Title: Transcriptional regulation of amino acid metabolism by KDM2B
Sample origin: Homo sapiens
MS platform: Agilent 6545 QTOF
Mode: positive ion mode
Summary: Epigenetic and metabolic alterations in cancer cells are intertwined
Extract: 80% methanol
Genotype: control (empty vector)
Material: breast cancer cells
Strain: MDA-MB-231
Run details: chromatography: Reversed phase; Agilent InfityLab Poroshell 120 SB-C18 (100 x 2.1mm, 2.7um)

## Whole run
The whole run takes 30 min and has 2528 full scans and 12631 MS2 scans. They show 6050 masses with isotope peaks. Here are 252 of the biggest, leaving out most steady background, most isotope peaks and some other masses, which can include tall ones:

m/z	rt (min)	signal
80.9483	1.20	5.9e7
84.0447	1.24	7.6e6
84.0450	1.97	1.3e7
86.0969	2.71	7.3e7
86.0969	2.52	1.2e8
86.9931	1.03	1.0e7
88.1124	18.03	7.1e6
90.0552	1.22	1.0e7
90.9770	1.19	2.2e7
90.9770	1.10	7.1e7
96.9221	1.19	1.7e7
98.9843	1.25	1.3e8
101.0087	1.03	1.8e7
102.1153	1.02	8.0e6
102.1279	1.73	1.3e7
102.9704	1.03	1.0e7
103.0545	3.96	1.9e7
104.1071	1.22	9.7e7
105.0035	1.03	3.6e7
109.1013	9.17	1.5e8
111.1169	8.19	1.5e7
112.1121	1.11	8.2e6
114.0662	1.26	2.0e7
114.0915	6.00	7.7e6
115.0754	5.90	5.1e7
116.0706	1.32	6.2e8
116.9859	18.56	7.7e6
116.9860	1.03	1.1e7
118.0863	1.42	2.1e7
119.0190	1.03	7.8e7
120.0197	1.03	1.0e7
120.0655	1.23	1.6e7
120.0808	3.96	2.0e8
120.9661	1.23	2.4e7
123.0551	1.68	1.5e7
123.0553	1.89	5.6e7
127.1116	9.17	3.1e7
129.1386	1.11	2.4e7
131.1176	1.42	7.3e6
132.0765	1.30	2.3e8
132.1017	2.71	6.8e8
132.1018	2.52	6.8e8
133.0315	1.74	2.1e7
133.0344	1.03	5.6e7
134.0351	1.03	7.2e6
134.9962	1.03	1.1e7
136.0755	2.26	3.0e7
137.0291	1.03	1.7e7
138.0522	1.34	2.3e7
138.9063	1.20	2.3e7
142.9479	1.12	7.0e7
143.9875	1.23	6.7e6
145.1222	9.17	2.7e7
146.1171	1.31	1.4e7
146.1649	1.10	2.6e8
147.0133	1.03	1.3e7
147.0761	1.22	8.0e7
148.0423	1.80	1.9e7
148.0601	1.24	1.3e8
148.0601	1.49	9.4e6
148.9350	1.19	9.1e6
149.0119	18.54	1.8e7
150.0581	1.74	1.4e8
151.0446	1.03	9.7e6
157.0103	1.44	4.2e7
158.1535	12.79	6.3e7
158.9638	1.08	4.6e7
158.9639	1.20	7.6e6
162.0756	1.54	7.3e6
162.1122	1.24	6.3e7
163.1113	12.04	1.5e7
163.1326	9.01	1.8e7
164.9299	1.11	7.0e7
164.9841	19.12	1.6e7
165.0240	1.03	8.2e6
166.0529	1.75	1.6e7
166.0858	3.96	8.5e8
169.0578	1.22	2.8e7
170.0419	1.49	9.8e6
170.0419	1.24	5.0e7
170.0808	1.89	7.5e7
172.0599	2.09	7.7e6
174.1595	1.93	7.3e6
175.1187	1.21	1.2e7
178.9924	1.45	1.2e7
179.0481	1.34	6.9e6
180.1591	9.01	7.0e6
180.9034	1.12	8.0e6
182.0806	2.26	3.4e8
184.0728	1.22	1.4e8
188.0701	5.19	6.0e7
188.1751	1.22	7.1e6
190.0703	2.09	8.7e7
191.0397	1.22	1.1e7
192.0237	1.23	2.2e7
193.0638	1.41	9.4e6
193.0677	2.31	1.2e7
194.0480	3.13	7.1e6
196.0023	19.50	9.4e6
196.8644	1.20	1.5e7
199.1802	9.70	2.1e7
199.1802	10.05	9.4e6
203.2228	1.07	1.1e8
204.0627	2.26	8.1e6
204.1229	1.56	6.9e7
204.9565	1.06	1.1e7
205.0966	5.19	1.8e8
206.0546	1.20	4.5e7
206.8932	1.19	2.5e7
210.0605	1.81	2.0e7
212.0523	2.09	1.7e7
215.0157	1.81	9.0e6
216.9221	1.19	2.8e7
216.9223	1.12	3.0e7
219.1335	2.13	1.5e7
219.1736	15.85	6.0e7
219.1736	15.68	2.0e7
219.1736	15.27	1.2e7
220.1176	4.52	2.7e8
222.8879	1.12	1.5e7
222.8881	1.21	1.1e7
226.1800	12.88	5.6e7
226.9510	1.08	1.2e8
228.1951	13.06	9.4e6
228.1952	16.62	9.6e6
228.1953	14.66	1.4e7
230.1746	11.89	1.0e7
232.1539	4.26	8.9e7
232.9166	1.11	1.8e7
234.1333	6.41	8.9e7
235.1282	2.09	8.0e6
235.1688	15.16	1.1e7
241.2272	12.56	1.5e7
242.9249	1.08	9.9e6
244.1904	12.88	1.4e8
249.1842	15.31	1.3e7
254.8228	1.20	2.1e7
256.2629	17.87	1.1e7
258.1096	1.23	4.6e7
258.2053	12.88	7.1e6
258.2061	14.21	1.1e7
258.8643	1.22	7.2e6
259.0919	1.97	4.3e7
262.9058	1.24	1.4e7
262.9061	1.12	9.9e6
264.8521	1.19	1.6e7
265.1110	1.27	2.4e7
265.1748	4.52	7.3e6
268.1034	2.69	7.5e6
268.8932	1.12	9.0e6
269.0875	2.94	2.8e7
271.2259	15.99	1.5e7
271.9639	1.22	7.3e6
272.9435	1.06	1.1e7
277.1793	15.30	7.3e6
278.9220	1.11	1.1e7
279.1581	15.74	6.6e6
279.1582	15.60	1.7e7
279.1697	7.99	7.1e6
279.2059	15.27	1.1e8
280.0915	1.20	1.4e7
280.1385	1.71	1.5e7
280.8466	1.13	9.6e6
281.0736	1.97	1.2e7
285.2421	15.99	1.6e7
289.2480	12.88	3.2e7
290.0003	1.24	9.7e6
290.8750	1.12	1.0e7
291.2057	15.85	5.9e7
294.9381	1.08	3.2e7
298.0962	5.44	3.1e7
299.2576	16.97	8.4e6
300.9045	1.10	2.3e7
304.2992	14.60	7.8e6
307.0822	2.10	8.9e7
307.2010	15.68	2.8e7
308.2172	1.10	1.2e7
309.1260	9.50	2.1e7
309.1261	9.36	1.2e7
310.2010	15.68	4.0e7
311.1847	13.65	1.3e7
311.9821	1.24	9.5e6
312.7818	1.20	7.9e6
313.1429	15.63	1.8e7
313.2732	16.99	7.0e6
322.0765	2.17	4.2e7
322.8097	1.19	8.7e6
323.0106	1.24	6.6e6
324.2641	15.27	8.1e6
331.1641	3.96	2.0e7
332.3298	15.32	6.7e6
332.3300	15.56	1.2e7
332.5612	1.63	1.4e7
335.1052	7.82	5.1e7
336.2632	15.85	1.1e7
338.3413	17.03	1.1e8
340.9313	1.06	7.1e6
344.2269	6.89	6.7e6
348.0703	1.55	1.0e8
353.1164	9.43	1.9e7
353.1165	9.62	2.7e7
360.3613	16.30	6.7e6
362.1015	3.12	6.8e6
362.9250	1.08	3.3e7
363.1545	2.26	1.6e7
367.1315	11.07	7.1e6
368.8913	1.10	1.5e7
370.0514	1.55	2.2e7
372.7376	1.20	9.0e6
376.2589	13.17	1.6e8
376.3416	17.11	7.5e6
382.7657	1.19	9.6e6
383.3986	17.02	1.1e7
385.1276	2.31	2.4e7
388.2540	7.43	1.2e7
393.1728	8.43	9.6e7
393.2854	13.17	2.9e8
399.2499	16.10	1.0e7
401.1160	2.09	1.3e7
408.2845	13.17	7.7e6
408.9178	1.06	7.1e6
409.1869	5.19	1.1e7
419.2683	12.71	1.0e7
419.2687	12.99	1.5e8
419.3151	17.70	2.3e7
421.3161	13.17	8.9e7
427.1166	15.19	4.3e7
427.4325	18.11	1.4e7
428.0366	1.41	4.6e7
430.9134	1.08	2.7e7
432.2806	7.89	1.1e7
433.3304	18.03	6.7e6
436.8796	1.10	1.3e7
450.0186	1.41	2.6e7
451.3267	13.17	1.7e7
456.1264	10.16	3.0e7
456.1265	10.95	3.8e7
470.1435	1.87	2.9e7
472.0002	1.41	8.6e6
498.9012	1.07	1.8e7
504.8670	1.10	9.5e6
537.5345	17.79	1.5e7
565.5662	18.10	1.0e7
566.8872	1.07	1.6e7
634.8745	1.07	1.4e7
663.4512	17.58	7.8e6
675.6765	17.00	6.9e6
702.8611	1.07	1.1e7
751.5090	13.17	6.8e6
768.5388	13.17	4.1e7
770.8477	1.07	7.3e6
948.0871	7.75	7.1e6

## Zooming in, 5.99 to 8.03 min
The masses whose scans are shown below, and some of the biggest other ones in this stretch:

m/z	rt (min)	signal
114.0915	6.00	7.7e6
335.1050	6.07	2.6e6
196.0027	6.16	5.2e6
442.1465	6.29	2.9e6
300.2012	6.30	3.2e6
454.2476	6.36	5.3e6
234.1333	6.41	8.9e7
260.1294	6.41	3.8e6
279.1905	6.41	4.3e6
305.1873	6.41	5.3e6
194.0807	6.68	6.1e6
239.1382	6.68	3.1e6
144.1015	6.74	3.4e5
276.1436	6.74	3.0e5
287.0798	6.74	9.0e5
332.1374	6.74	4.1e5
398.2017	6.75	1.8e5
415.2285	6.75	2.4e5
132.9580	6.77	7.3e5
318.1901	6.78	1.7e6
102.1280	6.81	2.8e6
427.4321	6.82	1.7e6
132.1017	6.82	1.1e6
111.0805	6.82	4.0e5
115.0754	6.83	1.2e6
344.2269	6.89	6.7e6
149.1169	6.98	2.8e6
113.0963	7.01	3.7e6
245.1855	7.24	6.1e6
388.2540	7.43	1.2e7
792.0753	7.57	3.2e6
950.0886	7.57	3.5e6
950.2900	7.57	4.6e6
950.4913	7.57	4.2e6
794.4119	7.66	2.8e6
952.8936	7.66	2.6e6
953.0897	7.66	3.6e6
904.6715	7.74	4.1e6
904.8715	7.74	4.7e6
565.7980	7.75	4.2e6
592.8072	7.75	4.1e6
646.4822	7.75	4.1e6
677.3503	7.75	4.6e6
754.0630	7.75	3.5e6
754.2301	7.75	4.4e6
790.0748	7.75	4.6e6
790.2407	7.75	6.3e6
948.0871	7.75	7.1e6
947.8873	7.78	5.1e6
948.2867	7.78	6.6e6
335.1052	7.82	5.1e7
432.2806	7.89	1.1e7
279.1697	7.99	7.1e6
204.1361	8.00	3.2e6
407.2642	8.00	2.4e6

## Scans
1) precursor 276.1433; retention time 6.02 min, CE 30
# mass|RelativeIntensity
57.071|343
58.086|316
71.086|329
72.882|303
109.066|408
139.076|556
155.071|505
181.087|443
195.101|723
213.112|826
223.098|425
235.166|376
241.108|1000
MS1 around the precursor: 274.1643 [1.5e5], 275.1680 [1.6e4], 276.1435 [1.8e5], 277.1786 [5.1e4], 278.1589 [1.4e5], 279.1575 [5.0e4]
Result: Ion C12H22NO6+, likely [M+NH4]+ of C12H18O6; structure open. Confidence 0.94.
Fragment ions:
57.071: C4H9+
71.086: C5H11+
109.066: C7H9O+ (loss of C5H13NO5)
139.076: C8H11O2+ (loss of C4H11NO4)
155.071: C8H11O3+ (loss of C4H11NO3)
181.087: C10H13O3+
195.101: C11H15O3+
241.108: C12H17O5+ (loss of H2O + NH3)

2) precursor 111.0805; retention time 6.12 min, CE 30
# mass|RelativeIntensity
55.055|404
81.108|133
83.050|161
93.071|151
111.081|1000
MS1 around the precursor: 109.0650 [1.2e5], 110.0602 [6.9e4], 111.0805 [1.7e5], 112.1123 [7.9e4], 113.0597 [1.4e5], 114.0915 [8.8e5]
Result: Composition C7H11O+; not identified further. Confidence 0.92.
Chance of each structure for C7H10O [M+H]+:
4-methylhexa-1,4-dien-3-one, C=CC(=O)C(C)=CC (0.07)
hepta-1,4-dien-3-one, C=CC(=O)C=CCC (0.03)
2-cyclopropyl-1-oxaspiro[2.2]pentane, C1CC1C1OC12CC2 (0.03)
not listed (0.87)
Fragment ions:
55.055: C4H7+ (loss of C3H4O)
83.050: C5H7O+ (loss of C2H4)
93.071: C7H9+ (loss of H2O)
111.081: C7H11O+ (precursor)

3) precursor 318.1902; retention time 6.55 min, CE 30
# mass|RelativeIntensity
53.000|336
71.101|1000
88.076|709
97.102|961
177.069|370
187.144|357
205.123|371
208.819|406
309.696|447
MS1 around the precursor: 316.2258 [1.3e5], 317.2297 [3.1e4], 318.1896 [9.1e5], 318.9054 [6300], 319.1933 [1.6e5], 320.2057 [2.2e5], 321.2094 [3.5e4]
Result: Best ion formula, uncertain: C15H28NO6+. A better scan would help confirm this. Much of the strong signal is not assigned to this ion.

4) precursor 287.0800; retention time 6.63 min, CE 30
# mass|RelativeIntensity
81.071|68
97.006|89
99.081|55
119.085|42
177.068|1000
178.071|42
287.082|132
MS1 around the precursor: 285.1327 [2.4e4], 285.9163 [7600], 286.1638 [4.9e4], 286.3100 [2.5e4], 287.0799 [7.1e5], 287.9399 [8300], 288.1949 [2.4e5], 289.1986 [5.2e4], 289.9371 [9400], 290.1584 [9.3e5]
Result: Likely CCC1(COP(C)(=O)OC)COP(C)(=O)OC1 (C9H20O6P2, [M+H]+). Confidence 0.77. Class: Organooxygen compounds.
Chance of each structure for C9H20O6P2 [M+H]+:
CCC1(COP(C)(=O)OC)COP(C)(=O)OC1 (0.77)
not listed (0.23)
Fragment ions:
81.071: C6H9+
97.006: CH6O3P+ (loss of C8H15O3P)
99.081: C6H11O+ (loss of C3H10O5P2)
119.085: C9H11+
177.068: C7H14O3P+ (loss of C2H7O3P)
287.082: C9H21O6P2+ (precursor)

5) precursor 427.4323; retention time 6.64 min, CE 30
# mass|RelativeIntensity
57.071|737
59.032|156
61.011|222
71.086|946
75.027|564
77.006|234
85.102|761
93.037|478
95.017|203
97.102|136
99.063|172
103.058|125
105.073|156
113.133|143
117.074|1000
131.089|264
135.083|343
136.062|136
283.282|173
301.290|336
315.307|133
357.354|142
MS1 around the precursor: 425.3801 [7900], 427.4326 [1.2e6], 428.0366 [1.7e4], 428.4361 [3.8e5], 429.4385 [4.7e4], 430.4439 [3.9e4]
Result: Fragments with one fitting formula: 136.062 C5H6N5+, 113.133 C8H17+, 97.102 C7H13+, 85.102 C6H13+, 71.086 C5H11+.

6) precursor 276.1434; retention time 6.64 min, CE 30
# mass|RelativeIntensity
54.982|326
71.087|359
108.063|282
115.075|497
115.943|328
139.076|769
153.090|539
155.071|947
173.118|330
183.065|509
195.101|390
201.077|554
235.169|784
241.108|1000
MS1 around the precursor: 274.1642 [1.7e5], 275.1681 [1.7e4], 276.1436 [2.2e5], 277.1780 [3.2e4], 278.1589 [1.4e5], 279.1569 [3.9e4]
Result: Best ion formula, uncertain: C12H22NO6+. Confidence 0.76.
Chance of each structure for C12H18O6 [M+NH4]+:
CC1(C)OC2OC(C=O)C3OC(C)(C)OC3C2O1 (0.25)
not listed (0.75)
Fragment ions:
115.075: C6H11O2+ (loss of C6H11NO4)
139.076: C8H11O2+ (loss of C4H11NO4)
155.071: C8H11O3+ (loss of C4H11NO3)
173.118: C9H17O3+ (loss of C3H5NO3)
183.065: C9H11O4+
195.101: C11H15O3+
201.077: C9H13O5+ (loss of C3H9NO)
241.108: C12H17O5+ (loss of H2O + NH3)

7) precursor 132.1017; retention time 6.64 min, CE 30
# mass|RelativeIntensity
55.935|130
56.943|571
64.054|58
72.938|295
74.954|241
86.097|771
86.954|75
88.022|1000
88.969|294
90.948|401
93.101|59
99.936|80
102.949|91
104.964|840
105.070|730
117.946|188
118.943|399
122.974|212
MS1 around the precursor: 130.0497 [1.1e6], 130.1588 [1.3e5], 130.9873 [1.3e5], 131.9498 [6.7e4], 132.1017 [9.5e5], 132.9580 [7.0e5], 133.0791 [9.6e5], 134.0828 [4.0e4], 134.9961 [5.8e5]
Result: Composition C6H14NO2+; not identified further. Much of the strong signal is not assigned to this ion.

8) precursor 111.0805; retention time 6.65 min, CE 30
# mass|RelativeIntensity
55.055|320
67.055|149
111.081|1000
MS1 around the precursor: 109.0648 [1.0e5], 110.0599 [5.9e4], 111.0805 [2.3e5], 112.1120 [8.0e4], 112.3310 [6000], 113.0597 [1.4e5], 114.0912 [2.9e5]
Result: Composition C7H11O+; not identified further. A better scan would help confirm this. Confidence 0.98.
Chance of each structure for C7H12O2 [M+H-H2O]+:
2-heptenoic acid, CCCCC=CC(=O)O (0.12)
5-propyloxolan-2-one, CCCC1CCC(=O)O1 (0.06)
not listed (0.82)
Fragment ions:
55.055: C4H7+ (loss of C3H4O)
67.055: C5H7+ (loss of C2H4O)
111.081: C7H11O+ (precursor)

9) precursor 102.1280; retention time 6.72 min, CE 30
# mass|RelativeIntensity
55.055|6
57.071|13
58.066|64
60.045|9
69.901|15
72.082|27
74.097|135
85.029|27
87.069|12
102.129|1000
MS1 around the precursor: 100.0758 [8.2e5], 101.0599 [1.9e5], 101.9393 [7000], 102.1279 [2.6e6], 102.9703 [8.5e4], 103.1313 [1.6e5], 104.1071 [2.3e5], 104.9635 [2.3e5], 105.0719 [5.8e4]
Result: Tentatively Triethylamine, CCN(CC)CC (C6H15N, [M+H]+). Confidence 0.54.
Chance of each structure for C6H15N [M+H]+:
Triethylamine, CCN(CC)CC (0.54)
not listed (0.46)
Fragment ions:
55.055: C4H7+
57.071: C4H9+ (loss of C2H7N)
58.066: C3H8N+ (loss of C3H8)
72.082: C4H10N+ (loss of C2H6)
74.097: C4H12N+ (loss of C2H4)
102.129: C6H16N+ (precursor)

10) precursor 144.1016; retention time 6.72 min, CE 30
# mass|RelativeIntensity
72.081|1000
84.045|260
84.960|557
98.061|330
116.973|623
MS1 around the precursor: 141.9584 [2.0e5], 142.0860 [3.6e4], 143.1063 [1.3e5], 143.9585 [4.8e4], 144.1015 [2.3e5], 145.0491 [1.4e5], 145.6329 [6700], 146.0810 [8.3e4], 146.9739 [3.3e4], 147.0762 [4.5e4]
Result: Composition C7H14NO2+; not identified further. Confidence 0.99.
Fragment ions:
72.081: C4H10N+ (loss of C3H4O2)
84.045: C4H6NO+ (loss of C3H8O)
98.061: C5H8NO+ (loss of C2H6O)

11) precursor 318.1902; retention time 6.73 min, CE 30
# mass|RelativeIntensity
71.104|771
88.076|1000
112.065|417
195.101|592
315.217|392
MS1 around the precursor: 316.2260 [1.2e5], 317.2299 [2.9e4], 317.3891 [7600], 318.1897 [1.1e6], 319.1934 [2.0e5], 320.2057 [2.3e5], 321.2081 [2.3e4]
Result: Best ion formula, uncertain: C15H28NO6+. A better scan would help confirm this. Much of the strong signal is not assigned to this ion.

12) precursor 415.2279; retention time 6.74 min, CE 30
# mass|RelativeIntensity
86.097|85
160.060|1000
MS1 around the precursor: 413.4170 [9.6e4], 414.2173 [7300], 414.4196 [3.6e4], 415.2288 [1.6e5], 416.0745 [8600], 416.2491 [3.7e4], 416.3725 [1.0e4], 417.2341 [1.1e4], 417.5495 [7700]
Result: Best ion formula, uncertain: C16H35N2O10+. Confidence 0.69.
Chance of each structure for C16H31NO10 [M+NH4]+:
O=C(O)COCC(=O)NCCOCCOCCOCCOCCOCCO (0.16)
CC(NC(=O)OCCOCCOCCOCCOCCOCCO)C(=O)O (in silico) (0.07)
O=C(O)C(=O)N(CCO)CCOCCOCCOCCOCCOCCO (in silico) (0.04)
not listed (0.73)
Fragment ions:
86.097: C5H12N+
160.060: C6H10NO4+

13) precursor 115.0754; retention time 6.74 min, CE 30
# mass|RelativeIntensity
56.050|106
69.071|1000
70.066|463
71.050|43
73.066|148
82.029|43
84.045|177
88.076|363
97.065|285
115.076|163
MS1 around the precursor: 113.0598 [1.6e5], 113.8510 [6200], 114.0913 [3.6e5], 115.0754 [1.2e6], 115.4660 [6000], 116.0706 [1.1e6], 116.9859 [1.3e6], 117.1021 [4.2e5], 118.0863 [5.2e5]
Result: Losses from the precursor: H2O to 97.065, C2H2O to 73.066, CH2O2 to 69.071. Fragments with one fitting formula: 97.065 C6H9O+, 84.045 C4H6NO+, 73.066 C4H9O+, 70.066 C4H8N+, 56.050 C3H6N+.

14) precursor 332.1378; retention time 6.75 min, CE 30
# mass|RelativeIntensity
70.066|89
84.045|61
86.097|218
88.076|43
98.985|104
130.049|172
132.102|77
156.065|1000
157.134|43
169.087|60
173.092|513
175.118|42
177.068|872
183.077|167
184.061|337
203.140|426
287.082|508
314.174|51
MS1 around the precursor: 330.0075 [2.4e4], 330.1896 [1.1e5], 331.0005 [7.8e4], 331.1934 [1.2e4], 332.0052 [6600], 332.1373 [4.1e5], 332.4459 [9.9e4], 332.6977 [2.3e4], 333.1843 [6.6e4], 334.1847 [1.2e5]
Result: Losses from the precursor: C2H7N to 287.082. Fragments with one fitting formula: 173.092 C7H13N2O3+, 169.087 C9H13O3+, 86.097 C5H12N+, 84.045 C4H6NO+, 70.066 C4H8N+. Candidate ion formulas, none certain: C12H22N5O4S+ 0.27.

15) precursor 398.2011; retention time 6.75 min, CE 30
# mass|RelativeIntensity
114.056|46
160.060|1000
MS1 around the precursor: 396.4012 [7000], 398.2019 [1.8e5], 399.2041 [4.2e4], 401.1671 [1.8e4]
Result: Tentatively O=C(O)COCC(=O)NCCOCCOCCOCCOCCOCCO (C16H31NO10, [M+H]+). Confidence 0.63. Class: Carboxylic acids and derivatives.
Chance of each structure for C16H31NO10 [M+H]+:
O=C(O)COCC(=O)NCCOCCOCCOCCOCCOCCO (0.63)
not listed (0.37)
Fragment ions:
114.056: C5H8NO2+
160.060: C6H10NO4+

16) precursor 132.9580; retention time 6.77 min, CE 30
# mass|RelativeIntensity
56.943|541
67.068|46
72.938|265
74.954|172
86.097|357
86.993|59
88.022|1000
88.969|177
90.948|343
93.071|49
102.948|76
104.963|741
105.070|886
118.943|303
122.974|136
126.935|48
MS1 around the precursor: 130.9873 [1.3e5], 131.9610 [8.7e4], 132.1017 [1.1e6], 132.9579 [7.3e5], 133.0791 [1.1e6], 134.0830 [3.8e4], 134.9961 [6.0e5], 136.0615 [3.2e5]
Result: Likely inorganic or metal-containing ion. Confidence 0.80. The spectrum may be mixed.

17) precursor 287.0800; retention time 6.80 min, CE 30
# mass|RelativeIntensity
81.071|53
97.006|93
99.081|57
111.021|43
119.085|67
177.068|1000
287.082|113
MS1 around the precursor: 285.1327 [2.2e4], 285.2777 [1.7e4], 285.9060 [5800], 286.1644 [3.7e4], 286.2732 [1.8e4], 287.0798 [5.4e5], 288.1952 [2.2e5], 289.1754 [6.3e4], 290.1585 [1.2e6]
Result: Likely CCC1(COP(C)(=O)OC)COP(C)(=O)OC1 (C9H20O6P2, [M+H]+). Confidence 0.77. Class: Organooxygen compounds.
Chance of each structure for C9H20O6P2 [M+H]+:
CCC1(COP(C)(=O)OC)COP(C)(=O)OC1 (0.77)
not listed (0.23)
Fragment ions:
81.071: C6H9+
97.006: CH6O3P+ (loss of C8H15O3P)
99.081: C6H11O+ (loss of C3H10O5P2)
111.021: C2H8O3P+ (loss of C7H13O3P)
119.085: C9H11+
177.068: C7H14O3P+ (loss of C2H7O3P)
287.082: C9H21O6P2+ (precursor)

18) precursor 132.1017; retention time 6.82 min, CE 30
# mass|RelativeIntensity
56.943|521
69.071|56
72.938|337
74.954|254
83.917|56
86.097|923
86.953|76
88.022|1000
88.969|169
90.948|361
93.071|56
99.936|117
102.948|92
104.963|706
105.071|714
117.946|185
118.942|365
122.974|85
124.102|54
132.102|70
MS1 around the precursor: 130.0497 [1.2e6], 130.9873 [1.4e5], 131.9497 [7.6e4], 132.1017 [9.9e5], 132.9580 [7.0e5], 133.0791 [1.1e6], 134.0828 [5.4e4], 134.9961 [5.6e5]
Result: Composition C6H14NO2+; not identified further. Much of the strong signal is not assigned to this ion.

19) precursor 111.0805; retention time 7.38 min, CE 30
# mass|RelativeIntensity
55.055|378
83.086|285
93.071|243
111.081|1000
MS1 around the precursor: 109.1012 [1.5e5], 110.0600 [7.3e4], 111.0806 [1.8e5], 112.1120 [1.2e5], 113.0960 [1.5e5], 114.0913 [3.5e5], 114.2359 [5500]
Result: Composition C7H11O+; not identified further. Confidence 0.98.
Fragment ions:
55.055: C4H7+ (loss of C3H4O)
83.086: C6H11+ (loss of CO)
93.071: C7H9+ (loss of H2O)
111.081: C7H11O+ (precursor)

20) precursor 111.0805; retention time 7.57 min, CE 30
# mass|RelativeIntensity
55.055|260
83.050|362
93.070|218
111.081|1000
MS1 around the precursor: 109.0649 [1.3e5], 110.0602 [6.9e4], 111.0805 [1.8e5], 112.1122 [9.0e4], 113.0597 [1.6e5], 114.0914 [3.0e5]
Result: Composition C7H11O+; not identified further. Confidence 0.97.
Fragment ions:
55.055: C4H7+ (loss of C3H4O)
83.050: C5H7O+ (loss of C2H4)
93.070: C7H9+ (loss of H2O)
111.081: C7H11O+ (precursor)

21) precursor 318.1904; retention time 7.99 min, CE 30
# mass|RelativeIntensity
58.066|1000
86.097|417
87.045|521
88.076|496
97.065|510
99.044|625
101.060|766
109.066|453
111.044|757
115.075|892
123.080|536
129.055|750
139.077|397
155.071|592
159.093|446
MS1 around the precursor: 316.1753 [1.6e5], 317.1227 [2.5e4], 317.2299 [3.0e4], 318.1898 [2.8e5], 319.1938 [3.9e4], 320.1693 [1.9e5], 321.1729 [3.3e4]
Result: Best ion formula, uncertain: C15H28NO6+. Confidence 0.85.
Fragment ions:
87.045: C4H7O2+
97.065: C6H9O+
99.044: C5H7O2+
101.060: C5H9O2+
109.066: C7H9O+
111.044: C6H7O2+
115.075: C6H11O2+
123.080: C8H11O+ (loss of C7H17NO5)
129.055: C6H9O3+ (loss of C9H19NO3)
155.071: C8H11O3+ (loss of C7H17NO3)

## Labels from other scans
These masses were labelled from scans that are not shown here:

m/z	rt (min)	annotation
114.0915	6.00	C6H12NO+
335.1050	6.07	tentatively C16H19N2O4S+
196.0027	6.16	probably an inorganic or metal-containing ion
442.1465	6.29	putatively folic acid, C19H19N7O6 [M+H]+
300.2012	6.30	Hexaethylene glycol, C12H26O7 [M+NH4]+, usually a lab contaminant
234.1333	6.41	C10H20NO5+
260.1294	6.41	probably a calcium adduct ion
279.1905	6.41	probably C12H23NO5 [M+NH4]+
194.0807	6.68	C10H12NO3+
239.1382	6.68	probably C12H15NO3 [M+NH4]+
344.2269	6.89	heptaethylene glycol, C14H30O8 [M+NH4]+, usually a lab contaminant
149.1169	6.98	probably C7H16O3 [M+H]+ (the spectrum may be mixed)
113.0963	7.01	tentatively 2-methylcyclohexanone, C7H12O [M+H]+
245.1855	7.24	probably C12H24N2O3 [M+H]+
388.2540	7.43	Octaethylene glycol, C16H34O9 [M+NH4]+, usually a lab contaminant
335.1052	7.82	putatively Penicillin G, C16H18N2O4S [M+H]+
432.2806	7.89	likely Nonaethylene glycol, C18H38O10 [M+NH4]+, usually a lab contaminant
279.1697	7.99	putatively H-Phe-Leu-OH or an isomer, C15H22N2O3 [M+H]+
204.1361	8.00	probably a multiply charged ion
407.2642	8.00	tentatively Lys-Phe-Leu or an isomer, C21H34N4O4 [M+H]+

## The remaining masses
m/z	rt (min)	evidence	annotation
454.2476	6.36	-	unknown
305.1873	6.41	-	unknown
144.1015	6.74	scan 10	C7H14NO2+
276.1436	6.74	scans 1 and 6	probably C12H18O6 [M+NH4]+
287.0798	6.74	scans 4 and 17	likely CCC1(COP(C)(=O)OC)COP(C)(=O)OC1, C9H20O6P2 [M+H]+, usually a lab contaminant
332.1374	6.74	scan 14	unknown
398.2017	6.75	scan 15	tentatively O=C(O)COCC(=O)NCCOCCOCCOCCOCCOCCO, C16H31NO10 [M+H]+, usually a lab contaminant
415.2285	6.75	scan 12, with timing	probably [M+NH4]+ of the molecule that gives 398.2017 (tentatively O=C(O)COCC(=O)NCCOCCOCCOCCOCCOCCO), usually a lab contaminant
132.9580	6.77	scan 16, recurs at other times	probably an inorganic or metal-containing ion (perhaps background, or a peak's tail)
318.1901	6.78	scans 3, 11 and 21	tentatively C15H28NO6+ (the spectrum may be mixed)
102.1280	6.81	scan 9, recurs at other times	tentatively Triethylamine, C6H15N [M+H]+, usually a lab contaminant (perhaps background, or a peak's tail)
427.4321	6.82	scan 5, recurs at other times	unknown (perhaps background, or a peak's tail)
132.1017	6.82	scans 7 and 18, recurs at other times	probably C6H14NO2+ (the spectrum may be mixed) (perhaps background, or a peak's tail)
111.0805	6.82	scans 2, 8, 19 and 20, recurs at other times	C7H11O+ (perhaps background, or a peak's tail)
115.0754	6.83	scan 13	unknown
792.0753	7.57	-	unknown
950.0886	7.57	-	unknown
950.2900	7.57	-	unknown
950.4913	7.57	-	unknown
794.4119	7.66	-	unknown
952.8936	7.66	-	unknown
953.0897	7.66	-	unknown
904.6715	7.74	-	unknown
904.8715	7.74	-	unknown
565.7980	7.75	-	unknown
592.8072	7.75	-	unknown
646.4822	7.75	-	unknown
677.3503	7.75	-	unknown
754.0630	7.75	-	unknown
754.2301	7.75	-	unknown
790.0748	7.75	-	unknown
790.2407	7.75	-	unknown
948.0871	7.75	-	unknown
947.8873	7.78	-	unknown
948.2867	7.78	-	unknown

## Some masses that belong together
- At 6.75 min, 2 masses probably come from one molecule, tentatively O=C(O)COCC(=O)NCCOCCOCCOCCOCCOCCO (C16H31NO10), usually a lab contaminant: 398.2017 [M+H]+ and 415.2285 [M+NH4]+.